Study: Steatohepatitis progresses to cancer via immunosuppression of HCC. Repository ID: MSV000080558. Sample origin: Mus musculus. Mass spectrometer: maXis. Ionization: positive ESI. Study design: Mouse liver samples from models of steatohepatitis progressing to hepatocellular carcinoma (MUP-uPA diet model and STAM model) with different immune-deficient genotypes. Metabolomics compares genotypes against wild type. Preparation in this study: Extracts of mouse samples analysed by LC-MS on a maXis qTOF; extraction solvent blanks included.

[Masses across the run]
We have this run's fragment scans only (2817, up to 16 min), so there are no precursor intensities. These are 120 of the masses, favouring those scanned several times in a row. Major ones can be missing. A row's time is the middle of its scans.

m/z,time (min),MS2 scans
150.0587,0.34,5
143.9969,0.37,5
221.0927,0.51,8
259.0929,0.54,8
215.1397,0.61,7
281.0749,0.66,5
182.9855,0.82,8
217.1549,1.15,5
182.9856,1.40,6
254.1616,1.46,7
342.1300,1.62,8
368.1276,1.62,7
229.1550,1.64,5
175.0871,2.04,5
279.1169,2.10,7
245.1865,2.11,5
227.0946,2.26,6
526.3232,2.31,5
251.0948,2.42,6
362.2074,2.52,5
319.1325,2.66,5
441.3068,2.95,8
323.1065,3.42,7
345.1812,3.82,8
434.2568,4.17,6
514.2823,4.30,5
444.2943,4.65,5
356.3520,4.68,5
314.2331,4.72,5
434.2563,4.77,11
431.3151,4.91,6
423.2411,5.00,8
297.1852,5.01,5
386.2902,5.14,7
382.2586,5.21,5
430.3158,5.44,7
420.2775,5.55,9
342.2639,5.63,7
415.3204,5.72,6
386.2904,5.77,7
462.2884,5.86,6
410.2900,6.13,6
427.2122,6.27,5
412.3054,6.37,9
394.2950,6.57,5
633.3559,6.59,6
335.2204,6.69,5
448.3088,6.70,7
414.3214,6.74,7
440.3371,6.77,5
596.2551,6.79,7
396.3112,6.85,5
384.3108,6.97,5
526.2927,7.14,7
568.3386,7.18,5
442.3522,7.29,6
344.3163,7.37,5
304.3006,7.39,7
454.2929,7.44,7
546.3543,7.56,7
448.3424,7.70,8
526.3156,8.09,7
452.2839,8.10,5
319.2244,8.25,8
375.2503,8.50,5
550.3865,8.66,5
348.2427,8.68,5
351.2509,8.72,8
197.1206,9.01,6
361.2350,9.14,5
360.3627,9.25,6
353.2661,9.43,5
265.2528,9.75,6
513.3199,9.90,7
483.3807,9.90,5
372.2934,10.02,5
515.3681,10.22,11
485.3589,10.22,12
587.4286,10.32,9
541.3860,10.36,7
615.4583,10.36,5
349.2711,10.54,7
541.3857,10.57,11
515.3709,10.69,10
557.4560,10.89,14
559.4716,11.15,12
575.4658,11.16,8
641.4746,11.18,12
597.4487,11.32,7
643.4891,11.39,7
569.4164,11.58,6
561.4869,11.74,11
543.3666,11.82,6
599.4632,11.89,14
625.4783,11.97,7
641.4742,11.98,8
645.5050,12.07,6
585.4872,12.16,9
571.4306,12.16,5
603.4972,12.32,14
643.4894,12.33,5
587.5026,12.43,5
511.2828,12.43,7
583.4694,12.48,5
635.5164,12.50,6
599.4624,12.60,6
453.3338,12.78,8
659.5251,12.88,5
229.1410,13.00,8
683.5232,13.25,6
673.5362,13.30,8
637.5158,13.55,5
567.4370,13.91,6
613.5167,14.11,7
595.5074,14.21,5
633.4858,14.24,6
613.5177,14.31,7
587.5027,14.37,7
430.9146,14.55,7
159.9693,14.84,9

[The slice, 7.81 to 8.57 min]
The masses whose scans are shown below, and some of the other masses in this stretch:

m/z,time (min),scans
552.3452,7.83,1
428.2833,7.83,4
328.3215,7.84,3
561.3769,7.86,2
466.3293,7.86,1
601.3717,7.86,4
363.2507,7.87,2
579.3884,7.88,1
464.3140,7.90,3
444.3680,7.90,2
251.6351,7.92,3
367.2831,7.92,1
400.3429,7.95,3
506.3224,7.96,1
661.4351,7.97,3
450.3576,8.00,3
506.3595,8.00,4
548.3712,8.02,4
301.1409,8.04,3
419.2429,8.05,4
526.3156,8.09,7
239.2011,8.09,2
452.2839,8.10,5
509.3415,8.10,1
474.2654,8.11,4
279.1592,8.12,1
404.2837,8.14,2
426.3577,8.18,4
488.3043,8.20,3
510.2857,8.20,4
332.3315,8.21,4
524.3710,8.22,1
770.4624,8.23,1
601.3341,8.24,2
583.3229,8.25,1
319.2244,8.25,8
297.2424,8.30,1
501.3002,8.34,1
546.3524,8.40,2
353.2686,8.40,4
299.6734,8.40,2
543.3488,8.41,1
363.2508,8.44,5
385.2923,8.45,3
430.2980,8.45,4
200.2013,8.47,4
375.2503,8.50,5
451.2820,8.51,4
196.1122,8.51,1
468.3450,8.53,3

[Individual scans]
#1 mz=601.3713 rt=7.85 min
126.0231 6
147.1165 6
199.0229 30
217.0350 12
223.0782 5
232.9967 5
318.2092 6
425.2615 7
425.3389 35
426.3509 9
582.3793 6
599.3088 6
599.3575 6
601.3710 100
Best ion formula, uncertain: C33H54NaO8+.

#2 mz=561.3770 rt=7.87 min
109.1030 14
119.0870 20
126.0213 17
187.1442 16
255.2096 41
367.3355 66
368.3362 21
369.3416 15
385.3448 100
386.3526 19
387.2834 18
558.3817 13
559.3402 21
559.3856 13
Best ion formula, uncertain: C33H53O7+.

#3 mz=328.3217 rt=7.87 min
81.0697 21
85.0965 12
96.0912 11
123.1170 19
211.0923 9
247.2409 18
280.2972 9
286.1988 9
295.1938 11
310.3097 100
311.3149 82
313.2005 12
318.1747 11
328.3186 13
Likely formula C20H41NO2 ([M+H]+, ion C20H42NO2+). Confidence 0.75.
Annotated peaks:
81.0697: C6H9+
123.1170: C9H15+
247.2409: C18H31+
310.3097: C20H40NO+ (H2O lost)
328.3186: C20H42NO2+ (precursor)
Possible structures for C20H41NO2 [M+H]+ (probability):
N,N-Dimethylsphingosine, CCCCCCCCCCCCCC=CC(O)C(CO)N(C)C (18%)
NAE 18:0, CCCCCCCCCCCCCCCCCC(=O)NCCO (5%)
not listed (77%)

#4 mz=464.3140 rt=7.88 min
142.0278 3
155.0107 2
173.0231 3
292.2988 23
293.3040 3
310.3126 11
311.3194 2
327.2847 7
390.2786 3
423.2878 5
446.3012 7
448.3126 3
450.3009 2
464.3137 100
A weak lead: LPE O-18:2, C23H46NO6P, [M+H]+. Confidence 0.54.
Annotated peaks:
155.0107: C3H8O5P+
292.2988: C20H38N+
390.2786: C20H41NO4P+ (C3H6O2 lost)
423.2878: C21H44O6P+ (C2H3N lost)
446.3012: C23H45NO5P+ (H2O lost)
464.3137: C23H47NO6P+ (precursor)

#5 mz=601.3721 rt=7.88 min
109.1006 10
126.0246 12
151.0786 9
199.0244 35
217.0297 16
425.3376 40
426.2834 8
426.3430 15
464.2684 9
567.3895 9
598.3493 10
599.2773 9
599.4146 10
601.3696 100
Best ion formula, uncertain: C33H54NaO8+. This scan alone may not settle the call.

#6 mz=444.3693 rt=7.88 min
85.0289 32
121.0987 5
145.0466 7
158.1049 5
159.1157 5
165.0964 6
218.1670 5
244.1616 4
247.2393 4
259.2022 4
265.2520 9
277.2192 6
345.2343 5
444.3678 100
Best ion formula, uncertain: C25H50NO5+. This scan alone may not settle the call.

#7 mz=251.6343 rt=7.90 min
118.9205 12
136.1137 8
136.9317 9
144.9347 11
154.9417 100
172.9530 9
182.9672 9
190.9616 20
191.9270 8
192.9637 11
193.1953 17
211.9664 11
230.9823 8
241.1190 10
Likely inorganic or metal-containing ion. Confidence 0.65.

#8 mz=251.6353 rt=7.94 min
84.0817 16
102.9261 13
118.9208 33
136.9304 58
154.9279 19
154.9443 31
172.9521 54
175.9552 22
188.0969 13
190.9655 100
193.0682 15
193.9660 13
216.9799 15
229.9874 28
Likely inorganic or metal-containing ion. Confidence 0.80.

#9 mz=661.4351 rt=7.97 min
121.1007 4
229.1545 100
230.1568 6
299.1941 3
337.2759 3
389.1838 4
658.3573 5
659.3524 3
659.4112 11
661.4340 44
Best ion formula, uncertain: C36H61N4O5S+. This scan alone may not settle the call. Confidence 0.64.
Annotated peaks:
229.1545: C11H21N2O3+
661.4340: C36H61N4O5S+ (precursor)

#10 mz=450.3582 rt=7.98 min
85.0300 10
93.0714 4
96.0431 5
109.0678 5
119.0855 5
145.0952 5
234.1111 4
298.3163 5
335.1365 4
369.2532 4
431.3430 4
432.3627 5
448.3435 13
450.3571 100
Best ion formula, uncertain: C27H48NO4+.

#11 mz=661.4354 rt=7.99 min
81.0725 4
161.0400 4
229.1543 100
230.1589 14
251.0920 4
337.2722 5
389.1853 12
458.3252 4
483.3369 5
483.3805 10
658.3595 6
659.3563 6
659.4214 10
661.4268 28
Best ion formula, uncertain: C36H61N4O5S+. This scan alone may not settle the call. Confidence 0.62.
Annotated peaks:
229.1543: C11H21N2O3+
389.1853: C16H29N4O5S+
458.3252: C28H44NO4+

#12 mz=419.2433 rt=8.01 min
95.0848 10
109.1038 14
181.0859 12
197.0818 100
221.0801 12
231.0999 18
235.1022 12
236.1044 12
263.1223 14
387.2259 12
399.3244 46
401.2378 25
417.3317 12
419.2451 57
Best ion formula, uncertain: C24H35O6+.

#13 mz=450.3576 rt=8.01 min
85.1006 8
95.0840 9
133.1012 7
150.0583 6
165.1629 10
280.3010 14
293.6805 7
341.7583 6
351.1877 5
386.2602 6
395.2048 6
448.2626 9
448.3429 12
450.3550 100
Best ion formula, uncertain: C27H48NO4+.

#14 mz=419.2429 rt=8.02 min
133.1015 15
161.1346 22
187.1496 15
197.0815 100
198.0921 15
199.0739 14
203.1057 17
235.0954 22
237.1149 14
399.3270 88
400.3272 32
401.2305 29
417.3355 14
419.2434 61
Best ion formula, uncertain: C24H35O6+.

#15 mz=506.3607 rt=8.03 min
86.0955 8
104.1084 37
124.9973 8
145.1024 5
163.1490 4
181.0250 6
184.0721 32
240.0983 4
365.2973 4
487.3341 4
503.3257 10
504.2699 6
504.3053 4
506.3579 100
Composition C26H53NO6P+; not identified further.

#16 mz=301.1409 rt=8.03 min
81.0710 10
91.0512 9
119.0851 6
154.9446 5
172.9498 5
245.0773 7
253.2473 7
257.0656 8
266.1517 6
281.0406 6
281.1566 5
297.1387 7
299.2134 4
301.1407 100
Best ion formula, uncertain: C16H22NaO4+.

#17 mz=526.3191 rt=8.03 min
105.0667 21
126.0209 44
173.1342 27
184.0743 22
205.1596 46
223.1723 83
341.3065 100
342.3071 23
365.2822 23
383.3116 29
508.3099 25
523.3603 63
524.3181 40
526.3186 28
Losses from the precursor: H2O to 508.3099. No formula scored well. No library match.

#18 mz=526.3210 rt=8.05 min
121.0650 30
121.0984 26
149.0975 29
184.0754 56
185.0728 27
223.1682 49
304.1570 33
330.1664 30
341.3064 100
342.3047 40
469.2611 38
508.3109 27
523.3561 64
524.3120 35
Losses from the precursor: H2O to 508.3109. Fragments with one fitting formula: 121.0650 C8H9O+. No formula scored well. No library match.

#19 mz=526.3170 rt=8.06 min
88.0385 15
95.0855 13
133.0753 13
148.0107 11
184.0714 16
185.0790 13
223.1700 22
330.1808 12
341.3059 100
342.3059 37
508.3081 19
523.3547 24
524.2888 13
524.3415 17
A weak lead: LPS 18:0, C24H48NO9P, [M+H]+. This scan alone may not settle the call. Confidence 0.69.
Annotated peaks:
88.0385: C3H6NO2+
95.0855: C7H11+
223.1700: C14H23O2+
341.3059: C21H41O3+

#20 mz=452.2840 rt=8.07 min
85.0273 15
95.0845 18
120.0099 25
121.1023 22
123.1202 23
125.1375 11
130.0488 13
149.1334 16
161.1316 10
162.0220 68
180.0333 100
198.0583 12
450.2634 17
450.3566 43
Best ion formula, uncertain: C25H42NO4S+. Confidence 0.61.
Annotated peaks:
149.1334: C11H17+
161.1316: C12H17+
162.0220: C5H8NO3S+
180.0333: C5H10NO4S+
198.0583: C9H12NO2S+
Possible structures for C25H41NO4S [M+H]+ (probability):
CC(=O)NC(CS(=O)CC=C(C)CCC=C(C)CCC=C(C)CCC=C(C)C)C(=O)O (29%)
not listed (71%)

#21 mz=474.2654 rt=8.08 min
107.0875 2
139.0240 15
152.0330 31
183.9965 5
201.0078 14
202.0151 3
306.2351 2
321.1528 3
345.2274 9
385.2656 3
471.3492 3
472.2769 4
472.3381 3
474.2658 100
Likely formula C25H41NO4S ([M+Na]+, ion C25H41NNaO4S+). Confidence 0.80. Likely class: Prenol lipids. This scan alone may not settle the call.
Annotated peaks:
202.0151: C5H9NNaO4S+
321.1528: C18H25O3S+
345.2274: C19H32NNaO3+•
474.2658: C25H41NNaO4S+ (precursor)
Possible structures for C25H41NO4S [M+Na]+ (probability):
CC(=O)NC(CS(=O)CC=C(C)CCC=C(C)CCC=C(C)CCC=C(C)C)C(=O)O (35%)
not listed (65%)

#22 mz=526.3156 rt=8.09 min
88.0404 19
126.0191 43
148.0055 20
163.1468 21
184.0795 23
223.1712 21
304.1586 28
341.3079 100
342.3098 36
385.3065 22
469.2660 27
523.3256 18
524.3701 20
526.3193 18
Best ion formula, uncertain: C24H49NO9P+. This scan alone may not settle the call.

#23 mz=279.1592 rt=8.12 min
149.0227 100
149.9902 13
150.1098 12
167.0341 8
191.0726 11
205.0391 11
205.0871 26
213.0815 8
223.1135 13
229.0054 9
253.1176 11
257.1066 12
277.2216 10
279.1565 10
Tentatively Dibutyl phthalate, CCCCOC(=O)c1ccccc1C(=O)OCCCC or a related isomer (C16H22O4, [M+H]+). Confidence 0.63. Likely class: Benzene and substituted derivatives.
Annotated peaks:
149.0227: C8H5O3+
167.0341: C8H7O4+
205.0871: C12H13O3+ (C4H10O lost)
279.1565: C16H23O4+ (precursor)
Possible structures for C16H22O4 [M+H]+ (probability):
Dibutyl phthalate, CCCCOC(=O)c1ccccc1C(=O)OCCCC (34%)
Diisobutyl phthalate, CC(C)COC(=O)c1ccccc1C(=O)OCC(C)C (4%)
not listed (62%)

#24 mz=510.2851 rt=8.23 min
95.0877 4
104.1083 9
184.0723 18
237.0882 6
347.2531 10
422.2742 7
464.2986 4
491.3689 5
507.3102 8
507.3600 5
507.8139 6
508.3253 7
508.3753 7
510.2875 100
No formula scored well. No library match.

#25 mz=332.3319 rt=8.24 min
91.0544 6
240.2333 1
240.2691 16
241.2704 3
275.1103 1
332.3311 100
Benzyl-dimethyl-tetradecylammonium, CCCCCCCCCCCCCC[N+](C)(C)Cc1ccccc1 or a close isomer (C23H42N, [M]+). Confidence 0.97.
Annotated peaks:
91.0544: C7H7+
240.2691: C16H34N+ (C7H8 lost)
332.3311: C23H42N+ (precursor)

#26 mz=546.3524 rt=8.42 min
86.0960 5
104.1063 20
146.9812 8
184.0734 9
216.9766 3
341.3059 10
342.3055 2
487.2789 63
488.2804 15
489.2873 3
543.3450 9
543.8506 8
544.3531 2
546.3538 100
[M+Na]+ of C26H54NO7P. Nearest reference: LPC 18:0; the fit is partial. Branching and the place of the chain on the backbone are not determined. (lysophosphatidylcholine).
Annotated peaks:
86.0960: C5H12N+
104.1063: C5H14NO+
146.9812: C2H5NaO4P+
341.3059: C21H41O3+
487.2789: C23H45NaO7P+ (C3H9N lost)
546.3538: C26H54NNaO7P+ (precursor)

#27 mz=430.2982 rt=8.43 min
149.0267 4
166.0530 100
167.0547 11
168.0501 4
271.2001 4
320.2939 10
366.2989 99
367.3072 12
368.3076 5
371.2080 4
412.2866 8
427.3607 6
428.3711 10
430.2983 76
Likely formula C23H43NO4S ([M+H]+, ion C23H44NO4S+). Confidence 0.93. Likely class: Carboxylic acids and derivatives.
Annotated peaks:
149.0267: C5H9O3S+
166.0530: C5H12NO3S+
320.2939: C21H38NO+
366.2989: C22H40NO3+ (CH4OS lost)
412.2866: C23H42NO3S+ (H2O lost)
430.2983: C23H44NO4S+ (precursor)

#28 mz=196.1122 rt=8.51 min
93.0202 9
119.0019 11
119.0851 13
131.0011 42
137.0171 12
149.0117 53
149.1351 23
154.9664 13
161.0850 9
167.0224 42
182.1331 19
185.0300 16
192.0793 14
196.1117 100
Best ion formula, uncertain: C14H14N+. May be an in-source fragment. Some main peaks are unassigned, so the spectrum may be mixed.

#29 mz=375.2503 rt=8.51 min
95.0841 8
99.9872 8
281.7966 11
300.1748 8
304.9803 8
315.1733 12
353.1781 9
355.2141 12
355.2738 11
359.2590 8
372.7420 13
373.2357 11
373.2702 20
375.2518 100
Best ion formula, uncertain: C21H36NaO4+. This scan alone may not settle the call.

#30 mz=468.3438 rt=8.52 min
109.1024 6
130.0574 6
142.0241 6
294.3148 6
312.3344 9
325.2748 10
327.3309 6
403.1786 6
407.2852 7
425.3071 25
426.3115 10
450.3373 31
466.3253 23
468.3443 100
Composition C23H51NO6P+; not identified further. This scan alone may not settle the call.

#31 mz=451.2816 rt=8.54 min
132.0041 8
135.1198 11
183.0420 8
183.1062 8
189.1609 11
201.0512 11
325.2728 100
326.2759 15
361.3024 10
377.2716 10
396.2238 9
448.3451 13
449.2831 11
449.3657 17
Best ion formula, uncertain: C22H44O7P+. Confidence 0.69.
Annotated peaks:
183.0420: C5H12O5P+
201.0512: C5H14O6P+
325.2728: C20H37O3+
Possible structures for C22H43O7P [M+H]+ (probability):
CCCCCCCCC(CCCCCCCC)=C(C)C(=O)OOOP(=O)(O)OCC (22%)
not listed (78%)

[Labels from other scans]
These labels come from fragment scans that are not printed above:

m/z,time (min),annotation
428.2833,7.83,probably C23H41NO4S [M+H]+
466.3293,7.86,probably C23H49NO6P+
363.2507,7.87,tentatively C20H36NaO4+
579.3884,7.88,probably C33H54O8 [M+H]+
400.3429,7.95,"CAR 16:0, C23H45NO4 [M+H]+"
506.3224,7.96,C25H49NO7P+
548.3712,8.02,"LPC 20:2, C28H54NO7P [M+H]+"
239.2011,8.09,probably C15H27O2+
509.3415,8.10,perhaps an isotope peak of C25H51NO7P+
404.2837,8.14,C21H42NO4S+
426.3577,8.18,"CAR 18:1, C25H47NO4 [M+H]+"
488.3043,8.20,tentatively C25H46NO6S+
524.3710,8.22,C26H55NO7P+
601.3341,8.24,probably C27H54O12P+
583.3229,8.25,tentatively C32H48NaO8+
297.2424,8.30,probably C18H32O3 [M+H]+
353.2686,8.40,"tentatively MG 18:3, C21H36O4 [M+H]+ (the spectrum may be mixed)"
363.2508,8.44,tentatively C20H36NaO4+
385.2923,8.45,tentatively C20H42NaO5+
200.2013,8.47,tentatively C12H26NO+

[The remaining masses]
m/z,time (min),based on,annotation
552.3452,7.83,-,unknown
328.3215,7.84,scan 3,probably C20H41NO2 [M+H]+
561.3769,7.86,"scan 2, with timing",probably [M+H-H2O]+ of the molecule that gives 579.3884 (C33H54O8)
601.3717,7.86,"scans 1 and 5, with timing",probably [M+Na]+ of the molecule that gives 579.3884 (C33H54O8)
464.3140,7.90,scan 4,"tentatively LPE O-18:2, C23H46NO6P [M+H]+"
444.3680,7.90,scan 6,tentatively C25H50NO5+
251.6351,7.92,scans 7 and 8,probably an inorganic or metal-containing ion
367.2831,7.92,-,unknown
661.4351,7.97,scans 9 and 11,tentatively C36H61N4O5S+
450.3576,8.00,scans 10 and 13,tentatively C27H48NO4+
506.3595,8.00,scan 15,probably C26H53NO6P+
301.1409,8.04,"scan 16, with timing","probably [M+Na]+ of the molecule that gives 279.1592 (tentatively Dibutyl phthalate or an isomer), usually a lab contaminant"
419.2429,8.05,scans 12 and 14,tentatively C24H35O6+
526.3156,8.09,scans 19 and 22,"tentatively LPS 18:0, C24H48NO9P [M+H]+"
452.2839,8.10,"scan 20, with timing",probably [M+H]+ of the molecule that gives 474.2654 (C25H41NO4S)
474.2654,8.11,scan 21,probably C25H41NO4S [M+Na]+
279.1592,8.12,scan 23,"tentatively Dibutyl phthalate or an isomer, C16H22O4 [M+H]+, usually a lab contaminant"
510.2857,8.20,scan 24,unknown
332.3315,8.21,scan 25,"Benzyl-dimethyl-tetradecylammonium or an isomer, C23H42N [M]+, usually a lab contaminant"
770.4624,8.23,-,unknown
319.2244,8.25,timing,probably [M+Na]+ of the molecule that gives 297.2424 (C18H32O3)
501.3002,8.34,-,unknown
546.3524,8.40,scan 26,"tentatively LPC 18:0 or an isomer, C26H54NO7P [M+Na]+"
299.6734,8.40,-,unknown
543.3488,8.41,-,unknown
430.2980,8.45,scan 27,probably C23H43NO4S [M+H]+
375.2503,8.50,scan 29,tentatively C21H36NaO4+
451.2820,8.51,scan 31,tentatively C22H44O7P+
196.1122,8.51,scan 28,tentatively C14H14N+ (the spectrum may be mixed)
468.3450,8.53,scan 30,probably C23H51NO6P+

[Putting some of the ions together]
- At 7.88 min, 3 masses probably come from one molecule, C33H54O8: 579.3884 [M+H]+, 601.3717 [M+Na]+ and 561.3769 [M+H-H2O]+.
- At 8.11 min, 2 masses probably come from one molecule, C25H41NO4S: 474.2654 [M+Na]+ and 452.2839 [M+H]+.
- At 8.12 min, 2 masses probably come from one molecule, tentatively Dibutyl phthalate or an isomer (C16H22O4), usually a lab contaminant: 279.1592 [M+H]+ and 301.1409 [M+Na]+.
- At 8.30 min, 2 masses probably come from one molecule, C18H32O3: 297.2424 [M+H]+ and 319.2244 [M+Na]+.